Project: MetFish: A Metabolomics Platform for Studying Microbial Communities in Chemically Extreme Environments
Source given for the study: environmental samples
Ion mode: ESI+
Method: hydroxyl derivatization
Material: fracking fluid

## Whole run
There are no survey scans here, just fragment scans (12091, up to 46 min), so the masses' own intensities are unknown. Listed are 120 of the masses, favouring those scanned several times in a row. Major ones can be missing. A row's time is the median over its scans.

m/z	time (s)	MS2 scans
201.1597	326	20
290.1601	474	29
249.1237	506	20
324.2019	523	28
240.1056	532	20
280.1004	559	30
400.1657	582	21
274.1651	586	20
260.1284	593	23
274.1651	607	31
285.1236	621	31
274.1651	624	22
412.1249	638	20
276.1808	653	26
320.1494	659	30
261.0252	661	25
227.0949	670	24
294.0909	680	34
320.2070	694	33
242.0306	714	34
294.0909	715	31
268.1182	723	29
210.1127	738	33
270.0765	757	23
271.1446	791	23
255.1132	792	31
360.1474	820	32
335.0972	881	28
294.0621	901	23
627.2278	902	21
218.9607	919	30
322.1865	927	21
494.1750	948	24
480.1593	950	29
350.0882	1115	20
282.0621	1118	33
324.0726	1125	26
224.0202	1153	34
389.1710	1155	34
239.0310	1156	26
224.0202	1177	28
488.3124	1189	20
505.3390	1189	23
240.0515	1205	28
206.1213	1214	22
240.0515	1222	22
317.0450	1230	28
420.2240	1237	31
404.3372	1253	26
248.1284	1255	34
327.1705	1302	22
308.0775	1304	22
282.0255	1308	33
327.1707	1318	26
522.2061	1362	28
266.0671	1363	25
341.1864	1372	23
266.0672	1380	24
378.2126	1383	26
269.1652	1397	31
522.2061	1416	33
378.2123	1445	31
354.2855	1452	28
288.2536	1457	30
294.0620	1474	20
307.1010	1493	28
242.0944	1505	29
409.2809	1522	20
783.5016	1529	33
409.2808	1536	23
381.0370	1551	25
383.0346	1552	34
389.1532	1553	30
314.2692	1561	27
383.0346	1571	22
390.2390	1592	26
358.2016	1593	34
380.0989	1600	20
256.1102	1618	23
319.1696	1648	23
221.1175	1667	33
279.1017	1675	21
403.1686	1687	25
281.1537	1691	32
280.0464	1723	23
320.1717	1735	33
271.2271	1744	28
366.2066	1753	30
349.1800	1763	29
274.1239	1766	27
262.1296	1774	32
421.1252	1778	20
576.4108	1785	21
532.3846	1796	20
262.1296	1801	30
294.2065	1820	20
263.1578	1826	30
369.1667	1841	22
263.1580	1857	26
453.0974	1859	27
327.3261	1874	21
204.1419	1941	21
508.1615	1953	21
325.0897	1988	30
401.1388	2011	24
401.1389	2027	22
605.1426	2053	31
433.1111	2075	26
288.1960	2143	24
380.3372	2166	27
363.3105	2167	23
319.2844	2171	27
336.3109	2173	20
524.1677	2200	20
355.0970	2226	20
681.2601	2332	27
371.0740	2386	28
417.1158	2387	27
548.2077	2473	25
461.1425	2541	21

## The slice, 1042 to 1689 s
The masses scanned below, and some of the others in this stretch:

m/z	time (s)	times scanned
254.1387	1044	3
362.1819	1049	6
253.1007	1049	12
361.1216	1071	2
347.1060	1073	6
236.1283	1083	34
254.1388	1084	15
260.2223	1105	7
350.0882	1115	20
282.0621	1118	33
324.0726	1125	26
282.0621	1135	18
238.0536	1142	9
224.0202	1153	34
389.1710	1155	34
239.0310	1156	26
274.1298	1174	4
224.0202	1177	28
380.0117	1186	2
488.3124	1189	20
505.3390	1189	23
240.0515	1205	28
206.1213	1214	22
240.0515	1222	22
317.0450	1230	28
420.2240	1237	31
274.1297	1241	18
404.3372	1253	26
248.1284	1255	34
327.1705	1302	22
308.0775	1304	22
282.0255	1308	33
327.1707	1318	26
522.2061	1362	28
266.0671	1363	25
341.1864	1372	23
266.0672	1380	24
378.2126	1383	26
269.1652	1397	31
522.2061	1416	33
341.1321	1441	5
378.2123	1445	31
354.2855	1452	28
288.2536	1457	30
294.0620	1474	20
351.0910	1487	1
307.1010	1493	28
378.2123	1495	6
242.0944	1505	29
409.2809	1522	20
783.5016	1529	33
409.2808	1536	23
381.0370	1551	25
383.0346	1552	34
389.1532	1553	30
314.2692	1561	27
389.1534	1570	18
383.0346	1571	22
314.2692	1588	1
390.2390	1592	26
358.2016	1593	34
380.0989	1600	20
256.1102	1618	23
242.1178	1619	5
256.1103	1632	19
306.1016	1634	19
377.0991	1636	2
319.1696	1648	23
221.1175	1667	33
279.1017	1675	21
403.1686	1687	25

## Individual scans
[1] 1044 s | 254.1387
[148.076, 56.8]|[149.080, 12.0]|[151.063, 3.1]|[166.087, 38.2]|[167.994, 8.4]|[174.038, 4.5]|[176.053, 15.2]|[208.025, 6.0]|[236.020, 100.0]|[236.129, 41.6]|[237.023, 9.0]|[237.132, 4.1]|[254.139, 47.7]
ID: Ion C13H20NO4+, likely [M+H]+ of C13H19NO4; structure open. (p = 0.95).
Annotated peaks:
- 148.076 C9H10NO+ (C4H10O3 lost)
- 166.087 C9H12NO2+ (C4H8O2 lost)
- 236.129 C13H18NO3+ (H2O lost)
- 254.139 precursor

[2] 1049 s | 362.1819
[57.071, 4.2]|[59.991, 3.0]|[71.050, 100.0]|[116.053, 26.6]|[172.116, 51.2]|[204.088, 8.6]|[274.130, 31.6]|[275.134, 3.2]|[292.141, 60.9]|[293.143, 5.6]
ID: Tentative formulas, best first: C17H32NO3S2+ 0.14. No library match.

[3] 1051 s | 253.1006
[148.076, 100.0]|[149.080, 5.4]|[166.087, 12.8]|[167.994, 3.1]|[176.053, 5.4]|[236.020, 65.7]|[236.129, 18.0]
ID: Ion formula probably C12H17N2O2S+. This ion alone may not settle the call. (p = 0.74).
Annotated peaks:
- 148.076 C9H10NO+ (C3H7NOS lost)
- 166.087 C9H12NO2+ (C3H5NS lost)
- 176.053 C10H10NS+ (C2H7NO2 lost)

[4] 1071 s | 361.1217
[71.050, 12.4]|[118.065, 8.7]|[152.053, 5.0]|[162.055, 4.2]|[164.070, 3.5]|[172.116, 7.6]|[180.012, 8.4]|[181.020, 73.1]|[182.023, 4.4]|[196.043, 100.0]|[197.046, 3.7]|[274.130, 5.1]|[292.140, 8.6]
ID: Ion C18H21N2O4S+, likely [M+H]+ of C18H20N2O4S; structure open. (p = 0.84).
Annotated peaks:
- 71.050 C4H7O+
- 118.065 C8H8N+
- 152.053 C8H10NS+
- 162.055 C9H8NO2+ (C9H13NO2S lost)
- 180.012 C8H6NO2S+ (C10H15NO2 lost)
- 196.043 C9H10NO2S+ (C9H11NO2 lost)
Possible structures for C18H20N2O4S [M+H]+ (probability):
- CN(C)c1ccc(C(=O)O)cc1Sc1cc(C(=O)O)ccc1N(C)C (in silico) 0.06
- CN(C)c1cc(C(=O)O)ccc1Sc1ccc(C(=O)O)cc1N(C)C (in silico) 0.04
- other 0.90

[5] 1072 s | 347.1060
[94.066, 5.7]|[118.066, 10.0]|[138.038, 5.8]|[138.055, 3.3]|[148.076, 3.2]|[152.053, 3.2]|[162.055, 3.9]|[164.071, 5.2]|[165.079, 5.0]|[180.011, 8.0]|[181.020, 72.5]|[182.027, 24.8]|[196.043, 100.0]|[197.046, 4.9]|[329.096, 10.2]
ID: Ion C17H19N2O4S+, likely [M+H]+ of C17H18N2O4S; structure open. (p = 0.73).
Annotated peaks:
- 94.066 C6H8N+
- 118.066 C8H8N+
- 138.038 C7H8NS+
- 164.071 C9H10NO2+ (C8H9NO2S lost)
- 180.011 C8H6NO2S+ (C9H13NO2 lost)
- 182.027 C8H8NO2S+ (C9H11NO2 lost)
- 196.043 C9H10NO2S+ (C8H9NO2 lost)
- 329.096 C17H17N2O3S+ (H2O lost)

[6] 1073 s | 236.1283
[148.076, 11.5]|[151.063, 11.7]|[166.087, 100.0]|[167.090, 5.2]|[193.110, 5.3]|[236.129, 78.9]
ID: Ion C13H18NO3+, likely [M+H]+ of C13H17NO3; structure open. (p = 0.76).
Annotated peaks:
- 148.076 C9H10NO+ (C4H8O2 lost)
- 166.087 C9H12NO2+ (C4H6O lost)
- 236.129 precursor
Possible structures for C13H17NO3 [M+H]+ (probability):
- CN(C)c1ccc(C(=O)OCC=CCO)cc1 (in silico) 0.09
- CC(=O)C(C)OC(=O)c1ccc(N(C)C)cc1 (in silico) 0.03
- other 0.88

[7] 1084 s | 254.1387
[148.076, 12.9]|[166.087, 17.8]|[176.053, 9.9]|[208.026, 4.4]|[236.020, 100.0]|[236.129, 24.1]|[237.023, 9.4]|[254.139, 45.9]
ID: Ion C13H20NO4+, likely [M+H]+ of C13H19NO4; structure open.

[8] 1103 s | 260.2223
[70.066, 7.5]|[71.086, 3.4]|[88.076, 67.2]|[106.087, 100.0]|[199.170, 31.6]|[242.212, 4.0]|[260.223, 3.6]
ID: [M+H]+ of C14H29NO3, probably N,N-bis(2-hydroxyethyl)decanamide, CCCCCCCCCC(=O)N(CCO)CCO. (p = 0.77). Likely class: Fatty Acyls.
Annotated peaks:
- 70.066 C4H8N+ (C10H22O3 lost)
- 88.076 C4H10NO+ (C10H20O2 lost)
- 106.087 C4H12NO2+ from *N(CCO)CCO
- 199.170 C12H23O2+ (C2H7NO lost)
- 260.223 precursor
Possible structures for C14H29NO3 [M+H]+ (probability):
- N,N-bis(2-hydroxyethyl)decanamide, CCCCCCCCCC(=O)N(CCO)CCO 0.77
- other 0.23

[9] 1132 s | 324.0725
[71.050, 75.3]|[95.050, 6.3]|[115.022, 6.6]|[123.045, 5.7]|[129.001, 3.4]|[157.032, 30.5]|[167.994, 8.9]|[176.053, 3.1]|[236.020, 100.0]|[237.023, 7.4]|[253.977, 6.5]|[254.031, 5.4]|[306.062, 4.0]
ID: Ion formula probably C15H18NO3S2+. (p = 0.52).
Annotated peaks:
- 71.050 C4H7O+
- 95.050 C6H7O+
- 115.022 C5H7OS+
- 123.045 C7H7O2+
- 157.032 C7H9O2S+ (C8H9NOS lost)
- 167.994 C7H6NS2+ (C8H12O3 lost)
- 236.020 C11H10NOS2+ (C4H8O2 lost)
- 254.031 C11H12NO2S2+ (C4H6O lost)
- 306.062 C15H16NO2S2+ (H2O lost)

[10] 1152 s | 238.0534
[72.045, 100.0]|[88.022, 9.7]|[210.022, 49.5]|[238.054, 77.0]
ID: Neutral losses: C2H4 to 210.022. Tentative formulas, best first: C11H12NO3S+ 0.82. If right, neutral C11H11NO3S, [M+H]+. If C11H12NO3S+: peaks explained: 210.022 C9H8NO3S+, 88.022 C3H6NS+, 72.045 C3H6NO+. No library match.

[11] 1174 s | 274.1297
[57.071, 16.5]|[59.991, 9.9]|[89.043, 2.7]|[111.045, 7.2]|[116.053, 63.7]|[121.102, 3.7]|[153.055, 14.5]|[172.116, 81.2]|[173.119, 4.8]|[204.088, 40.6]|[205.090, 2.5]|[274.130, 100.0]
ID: Ion formula probably C13H24NOS2+. This ion alone may not settle the call. (p = 0.84).
Annotated peaks:
- 57.071 C4H9+
- 59.991 CH2NS+
- 116.053 C5H10NS+ (C8H14OS lost)
- 121.102 C9H13+ (C4H11NOS2 lost)
- 172.116 C9H18NS+ (C4H6OS lost)
- 204.088 C9H18NS2+ (C4H6O lost)
- 274.130 precursor

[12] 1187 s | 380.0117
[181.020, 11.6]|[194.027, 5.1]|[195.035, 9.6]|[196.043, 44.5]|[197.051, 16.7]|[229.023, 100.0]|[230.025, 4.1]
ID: No confident formula. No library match.

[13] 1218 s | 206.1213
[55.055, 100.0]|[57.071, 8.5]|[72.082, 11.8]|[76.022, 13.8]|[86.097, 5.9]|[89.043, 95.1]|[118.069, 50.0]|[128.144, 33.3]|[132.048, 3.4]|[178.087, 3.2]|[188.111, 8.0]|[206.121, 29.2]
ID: Ion C9H20NO2S+, likely [M+H]+ of C9H19NO2S; structure open. (p = 0.79).
Annotated peaks:
- 55.055 C4H7+ (C5H13NO2S lost)
- 57.071 C4H9+ (C5H11NO2S lost)
- 72.082 C4H10N+ (C5H10O2S lost)
- 76.022 C2H6NS+ (C7H14O2 lost)
- 86.097 C5H12N+ (C4H8O2S lost)
- 89.043 C4H9S+ (C5H11NO2 lost)
- 118.069 C5H12NS+ (C4H8O2 lost)
- 128.144 C8H18N+ (CH2O2S lost)
- 188.111 C9H18NOS+ (H2O lost)
- 206.121 precursor

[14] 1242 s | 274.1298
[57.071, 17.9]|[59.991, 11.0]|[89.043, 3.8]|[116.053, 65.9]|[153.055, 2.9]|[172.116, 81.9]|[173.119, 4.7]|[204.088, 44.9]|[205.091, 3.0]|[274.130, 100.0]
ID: Ion formula probably C13H24NOS2+. This ion alone may not settle the call. (p = 0.87).
Annotated peaks:
- 57.071 C4H9+
- 59.991 CH2NS+
- 89.043 C4H9S+ (C9H15NOS lost)
- 116.053 C5H10NS+ (C8H14OS lost)
- 172.116 C9H18NS+ (C4H6OS lost)
- 204.088 C9H18NS2+ (C4H6O lost)
- 274.130 precursor

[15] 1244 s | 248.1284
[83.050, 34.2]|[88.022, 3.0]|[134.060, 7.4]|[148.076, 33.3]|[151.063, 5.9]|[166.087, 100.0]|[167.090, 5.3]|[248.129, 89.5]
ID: Ion C14H18NO3+, likely [M+H]+ of C14H17NO3; structure open. (p = 0.70).
Annotated peaks:
- 83.050 C5H7O+ (C9H11NO2 lost)
- 134.060 C8H8NO+ (C6H10O2 lost)
- 148.076 C9H10NO+ (C5H8O2 lost)
- 166.087 C9H12NO2+ (C5H6O lost)
- 248.129 precursor

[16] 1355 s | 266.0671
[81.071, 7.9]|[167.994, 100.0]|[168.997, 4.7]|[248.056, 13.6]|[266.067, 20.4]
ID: [M+H]+ of C13H15NOS2; a weak lead is 2-(1,3-benzothiazol-2-ylsulfanyl)cyclohexan-1-ol, OC1CCCCC1Sc1nc2ccccc2s1 or something close to it. (p = 0.52). Likely class: Benzothiazoles.
Annotated peaks:
- 81.071 C6H9+ (C7H7NOS2 lost)
- 167.994 C7H6NS2+ (C6H10O lost)
- 248.056 C13H14NS2+ (H2O lost)
- 266.067 precursor
Possible structures for C13H15NOS2 [M+H]+ (probability):
- 2-(1,3-benzothiazol-2-ylsulfanyl)cyclohexan-1-ol, OC1CCCCC1Sc1nc2ccccc2s1 0.46
- other 0.54

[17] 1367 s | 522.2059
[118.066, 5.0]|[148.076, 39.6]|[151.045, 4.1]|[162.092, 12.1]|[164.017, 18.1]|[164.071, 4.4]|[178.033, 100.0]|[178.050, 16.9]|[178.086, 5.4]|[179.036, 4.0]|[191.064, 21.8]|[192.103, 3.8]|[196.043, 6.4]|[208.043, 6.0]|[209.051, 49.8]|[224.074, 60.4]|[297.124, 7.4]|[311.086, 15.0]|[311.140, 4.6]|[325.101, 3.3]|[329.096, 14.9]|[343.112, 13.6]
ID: Ion formula probably C28H32N3O5S+. (p = 0.75).
Annotated peaks:
- 118.066 C8H8N+
- 148.076 C9H10NO+
- 162.092 C10H12NO+
- 164.017 C8H6NOS+
- 164.071 C9H10NO2+
- 178.033 C9H8NOS+
- 178.050 C9H8NO3+
- 178.086 C10H12NO2+
- 191.064 C10H11N2S+
- 196.043 C9H10NO2S+
- 208.043 C10H10NO2S+
- 224.074 C11H14NO2S+
- 297.124 C17H17N2O3+
- 311.140 C18H19N2O3+

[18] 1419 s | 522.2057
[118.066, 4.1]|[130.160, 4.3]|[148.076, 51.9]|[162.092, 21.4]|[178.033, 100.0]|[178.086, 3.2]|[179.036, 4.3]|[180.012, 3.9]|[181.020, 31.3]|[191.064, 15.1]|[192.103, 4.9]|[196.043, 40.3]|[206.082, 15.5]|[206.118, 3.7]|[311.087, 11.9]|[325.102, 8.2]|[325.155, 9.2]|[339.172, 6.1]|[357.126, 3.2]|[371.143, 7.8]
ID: Ion formula probably C28H32N3O5S+. (p = 0.75).
Annotated peaks:
- 118.066 C8H8N+
- 130.160 C8H20N+
- 148.076 C9H10NO+
- 162.092 C10H12NO+
- 178.033 C9H8NOS+
- 191.064 C10H11N2S+
- 192.103 C11H14NO2+
- 196.043 C9H10NO2S+
- 206.082 C11H12NO3+
- 325.155 C19H21N2O3+ (C9H11NO2S lost)

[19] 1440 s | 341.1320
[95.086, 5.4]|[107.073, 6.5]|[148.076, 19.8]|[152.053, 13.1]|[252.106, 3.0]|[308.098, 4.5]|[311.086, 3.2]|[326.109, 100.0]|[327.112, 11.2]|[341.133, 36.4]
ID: Ion C19H21N2O2S+, likely [M+H]+ of C19H20N2O2S; structure open. (p = 0.84).
Annotated peaks:
- 95.086 C7H11+
- 148.076 C9H10NO+ (C10H11NOS lost)
- 152.053 C8H10NS+ (C11H11NO2 lost)
- 341.133 precursor

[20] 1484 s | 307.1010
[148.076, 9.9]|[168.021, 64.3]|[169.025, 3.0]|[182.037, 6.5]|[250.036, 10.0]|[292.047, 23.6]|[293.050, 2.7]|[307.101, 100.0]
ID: Ion C16H17ClFN2O+, likely [M+H]+ of C16H16ClFN2O; structure open. (p = 0.75).
Annotated peaks:
- 148.076 C9H10NO+ (C7H7ClFN lost)
- 168.021 C8H7ClNO+ (C8H10FN lost)
- 182.037 C9H9ClNO+ (C7H8FN lost)
- 307.101 precursor

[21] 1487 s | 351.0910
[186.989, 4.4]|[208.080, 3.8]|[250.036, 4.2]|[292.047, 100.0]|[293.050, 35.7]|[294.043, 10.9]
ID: Tentative formulas, best first: C12H16N4NaO7+ 0.09. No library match.

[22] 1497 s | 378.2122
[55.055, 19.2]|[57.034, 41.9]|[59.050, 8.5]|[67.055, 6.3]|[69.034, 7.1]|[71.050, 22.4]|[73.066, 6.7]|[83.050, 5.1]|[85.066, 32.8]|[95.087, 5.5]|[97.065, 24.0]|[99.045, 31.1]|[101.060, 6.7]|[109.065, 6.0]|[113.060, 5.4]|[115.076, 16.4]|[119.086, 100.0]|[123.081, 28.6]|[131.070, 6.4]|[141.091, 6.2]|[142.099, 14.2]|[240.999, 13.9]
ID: Ion C17H32NO8+, likely [M+NH4]+ of C17H28O8; structure open. (p = 0.79).
Annotated peaks:
- 55.055 C4H7+
- 57.034 C3H5O+
- 59.050 C3H7O+
- 67.055 C5H7+
- 69.034 C4H5O+
- 71.050 C4H7O+
- 73.066 C4H9O+
- 83.050 C5H7O+
- 85.066 C5H9O+
- 95.087 C7H11+
- 97.065 C6H9O+
- 99.045 C5H7O2+
- 101.060 C5H9O2+
- 109.065 C7H9O+
- 113.060 C6H9O2+
- 115.076 C6H11O2+
- 119.086 C9H11+
- 123.081 C8H11O+
- 131.070 C6H11O3+
- 141.091 C8H13O2+
Possible structures for C17H28O8 [M+NH4]+ (probability):
- C(OCC(COCC1CO1)(COCC1CO1)COCC1CO1)C1CO1 0.17
- CC(C)(COCC1CO1)C(OCC1CO1)(OCC1CO1)OCC1CO1 0.04
- other 0.79

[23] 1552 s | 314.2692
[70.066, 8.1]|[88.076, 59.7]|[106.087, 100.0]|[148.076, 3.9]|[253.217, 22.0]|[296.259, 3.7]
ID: A weak lead: FA 14:1 amide of diethanolamine, C18H35NO3, [M+H]+. (p = 0.51).
Annotated peaks:
- 70.066 C4H8N+
- 88.076 C4H10NO+
- 106.087 C4H12NO2+
- 253.217 C16H29O2+ (C2H7NO lost)

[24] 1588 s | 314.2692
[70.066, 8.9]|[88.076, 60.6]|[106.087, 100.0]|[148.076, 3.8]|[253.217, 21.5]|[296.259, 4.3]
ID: A weak lead: FA 14:1 amide of diethanolamine, C18H35NO3, [M+H]+. (p = 0.51).
Annotated peaks:
- 70.066 C4H8N+
- 88.076 C4H10NO+
- 106.087 C4H12NO2+
- 253.217 C16H29O2+ (C2H7NO lost)
- 296.259 C18H34NO2+ (H2O lost)

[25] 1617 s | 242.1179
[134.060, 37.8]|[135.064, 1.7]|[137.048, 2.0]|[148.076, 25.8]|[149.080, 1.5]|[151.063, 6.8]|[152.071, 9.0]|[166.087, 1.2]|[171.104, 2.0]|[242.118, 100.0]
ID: Ion C15H16NO2+, likely [M+H]+ of C15H15NO2; structure open. (p = 0.87).
Annotated peaks:
- 134.060 C8H8NO+ (C7H8O lost)
- 148.076 C9H10NO+ (C6H6O lost)
- 152.071 C8H10NO2+ (C7H6 lost)
- 242.118 precursor
Possible structures for C15H15NO2 [M+H]+ (probability):
- phenyl 4-(dimethylamino)benzoate, CN(C)c1ccc(C(=O)Oc2ccccc2)cc1 0.27
- other 0.73

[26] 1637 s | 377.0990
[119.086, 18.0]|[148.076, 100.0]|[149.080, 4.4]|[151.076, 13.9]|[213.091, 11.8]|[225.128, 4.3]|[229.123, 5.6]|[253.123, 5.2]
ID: Tentative formulas, best first: C18H21N2O3S2+ 0.20. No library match.

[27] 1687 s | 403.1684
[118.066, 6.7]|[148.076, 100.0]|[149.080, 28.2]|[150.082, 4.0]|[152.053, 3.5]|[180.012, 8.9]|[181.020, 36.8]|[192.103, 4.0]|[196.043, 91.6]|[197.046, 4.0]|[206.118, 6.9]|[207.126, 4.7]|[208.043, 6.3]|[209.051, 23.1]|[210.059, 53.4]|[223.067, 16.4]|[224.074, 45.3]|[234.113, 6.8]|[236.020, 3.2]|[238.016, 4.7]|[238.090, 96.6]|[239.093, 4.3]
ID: Ion C21H27N2O4S+, likely [M+H]+ of C21H26N2O4S; structure open. (p = 0.78).
Annotated peaks:
- 118.066 C8H8N+
- 148.076 C9H10NO+
- 180.012 C8H6NO2S+
- 196.043 C9H10NO2S+
- 206.118 C12H16NO2+ (C9H11NO2S lost)
- 208.043 C10H10NO2S+ (C11H17NO2 lost)
- 210.059 C10H12NO2S+ (C11H15NO2 lost)
- 224.074 C11H14NO2S+ (C10H13NO2 lost)
- 234.113 C13H16NO3+ (C8H11NOS lost)
- 238.016 C10H8NO4S+ (C11H19N lost)
- 238.090 C12H16NO2S+ (C9H11NO2 lost)

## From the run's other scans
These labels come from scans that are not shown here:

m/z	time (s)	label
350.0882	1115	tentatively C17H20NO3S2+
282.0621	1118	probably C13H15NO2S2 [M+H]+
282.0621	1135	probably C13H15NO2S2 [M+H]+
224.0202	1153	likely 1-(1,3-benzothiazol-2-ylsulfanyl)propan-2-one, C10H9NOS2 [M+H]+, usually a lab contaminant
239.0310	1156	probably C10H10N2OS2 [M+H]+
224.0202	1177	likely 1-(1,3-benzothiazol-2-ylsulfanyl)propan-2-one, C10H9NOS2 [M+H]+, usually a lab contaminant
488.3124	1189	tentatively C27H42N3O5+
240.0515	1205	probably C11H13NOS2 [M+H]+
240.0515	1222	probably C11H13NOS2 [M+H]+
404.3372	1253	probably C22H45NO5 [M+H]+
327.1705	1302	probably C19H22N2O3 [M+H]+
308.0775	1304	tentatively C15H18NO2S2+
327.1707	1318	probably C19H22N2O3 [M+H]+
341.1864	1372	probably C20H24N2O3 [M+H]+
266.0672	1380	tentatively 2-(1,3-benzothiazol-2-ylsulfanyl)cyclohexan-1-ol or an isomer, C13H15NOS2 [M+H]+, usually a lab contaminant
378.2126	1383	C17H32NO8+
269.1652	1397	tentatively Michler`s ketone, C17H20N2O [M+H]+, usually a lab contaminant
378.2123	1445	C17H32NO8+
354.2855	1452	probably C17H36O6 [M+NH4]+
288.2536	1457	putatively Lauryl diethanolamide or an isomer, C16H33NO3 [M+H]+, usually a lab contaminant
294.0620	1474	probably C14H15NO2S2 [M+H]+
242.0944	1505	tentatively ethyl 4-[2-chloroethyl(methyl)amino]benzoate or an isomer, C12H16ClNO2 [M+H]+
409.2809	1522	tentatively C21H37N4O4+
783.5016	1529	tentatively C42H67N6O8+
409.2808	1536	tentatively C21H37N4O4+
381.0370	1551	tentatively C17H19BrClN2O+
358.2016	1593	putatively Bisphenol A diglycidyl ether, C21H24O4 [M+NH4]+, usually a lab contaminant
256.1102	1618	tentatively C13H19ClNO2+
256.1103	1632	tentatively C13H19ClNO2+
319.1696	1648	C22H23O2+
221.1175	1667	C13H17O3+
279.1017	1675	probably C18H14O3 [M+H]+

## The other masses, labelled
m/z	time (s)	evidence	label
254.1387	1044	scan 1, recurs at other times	probably C13H19NO4 [M+H]+ (perhaps background, or a peak's tail)
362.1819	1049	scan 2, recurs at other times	unlabelled (perhaps background, or a peak's tail)
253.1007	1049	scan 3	tentatively C12H17N2O2S+
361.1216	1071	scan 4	probably C18H20N2O4S [M+H]+
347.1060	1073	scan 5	probably C17H18N2O4S [M+H]+
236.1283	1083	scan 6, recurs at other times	probably C13H17NO3 [M+H]+ (perhaps background, or a peak's tail)
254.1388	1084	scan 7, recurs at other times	probably C13H19NO4 [M+H]+ (perhaps background, or a peak's tail)
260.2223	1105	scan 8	likely N,N-bis(2-hydroxyethyl)decanamide, C14H29NO3 [M+H]+, usually a lab contaminant
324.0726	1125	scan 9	tentatively C15H18NO3S2+
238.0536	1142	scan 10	unlabelled
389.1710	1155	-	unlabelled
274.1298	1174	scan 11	tentatively C13H24NOS2+
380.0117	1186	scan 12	unlabelled
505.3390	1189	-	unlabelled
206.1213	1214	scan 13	probably C9H19NO2S [M+H]+
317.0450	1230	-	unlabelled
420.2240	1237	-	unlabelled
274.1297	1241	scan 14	tentatively C13H24NOS2+
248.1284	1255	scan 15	probably C14H17NO3 [M+H]+
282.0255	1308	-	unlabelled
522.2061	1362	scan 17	tentatively C28H32N3O5S+
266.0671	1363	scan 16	tentatively 2-(1,3-benzothiazol-2-ylsulfanyl)cyclohexan-1-ol or an isomer, C13H15NOS2 [M+H]+, usually a lab contaminant
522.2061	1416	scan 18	tentatively C28H32N3O5S+
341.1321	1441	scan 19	probably C19H20N2O2S [M+H]+
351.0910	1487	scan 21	unlabelled
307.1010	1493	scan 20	probably C16H16ClFN2O [M+H]+
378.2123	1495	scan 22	probably C17H28O8 [M+NH4]+
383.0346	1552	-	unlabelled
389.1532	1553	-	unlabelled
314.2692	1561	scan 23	tentatively FA 14:1 amide of diethanolamine, C18H35NO3 [M+H]+
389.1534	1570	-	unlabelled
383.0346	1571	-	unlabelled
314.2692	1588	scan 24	tentatively FA 14:1 amide of diethanolamine, C18H35NO3 [M+H]+
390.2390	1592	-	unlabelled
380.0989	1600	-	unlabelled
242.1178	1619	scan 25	probably C15H15NO2 [M+H]+
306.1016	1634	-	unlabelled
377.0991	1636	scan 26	unlabelled
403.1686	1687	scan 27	probably C21H26N2O4S [M+H]+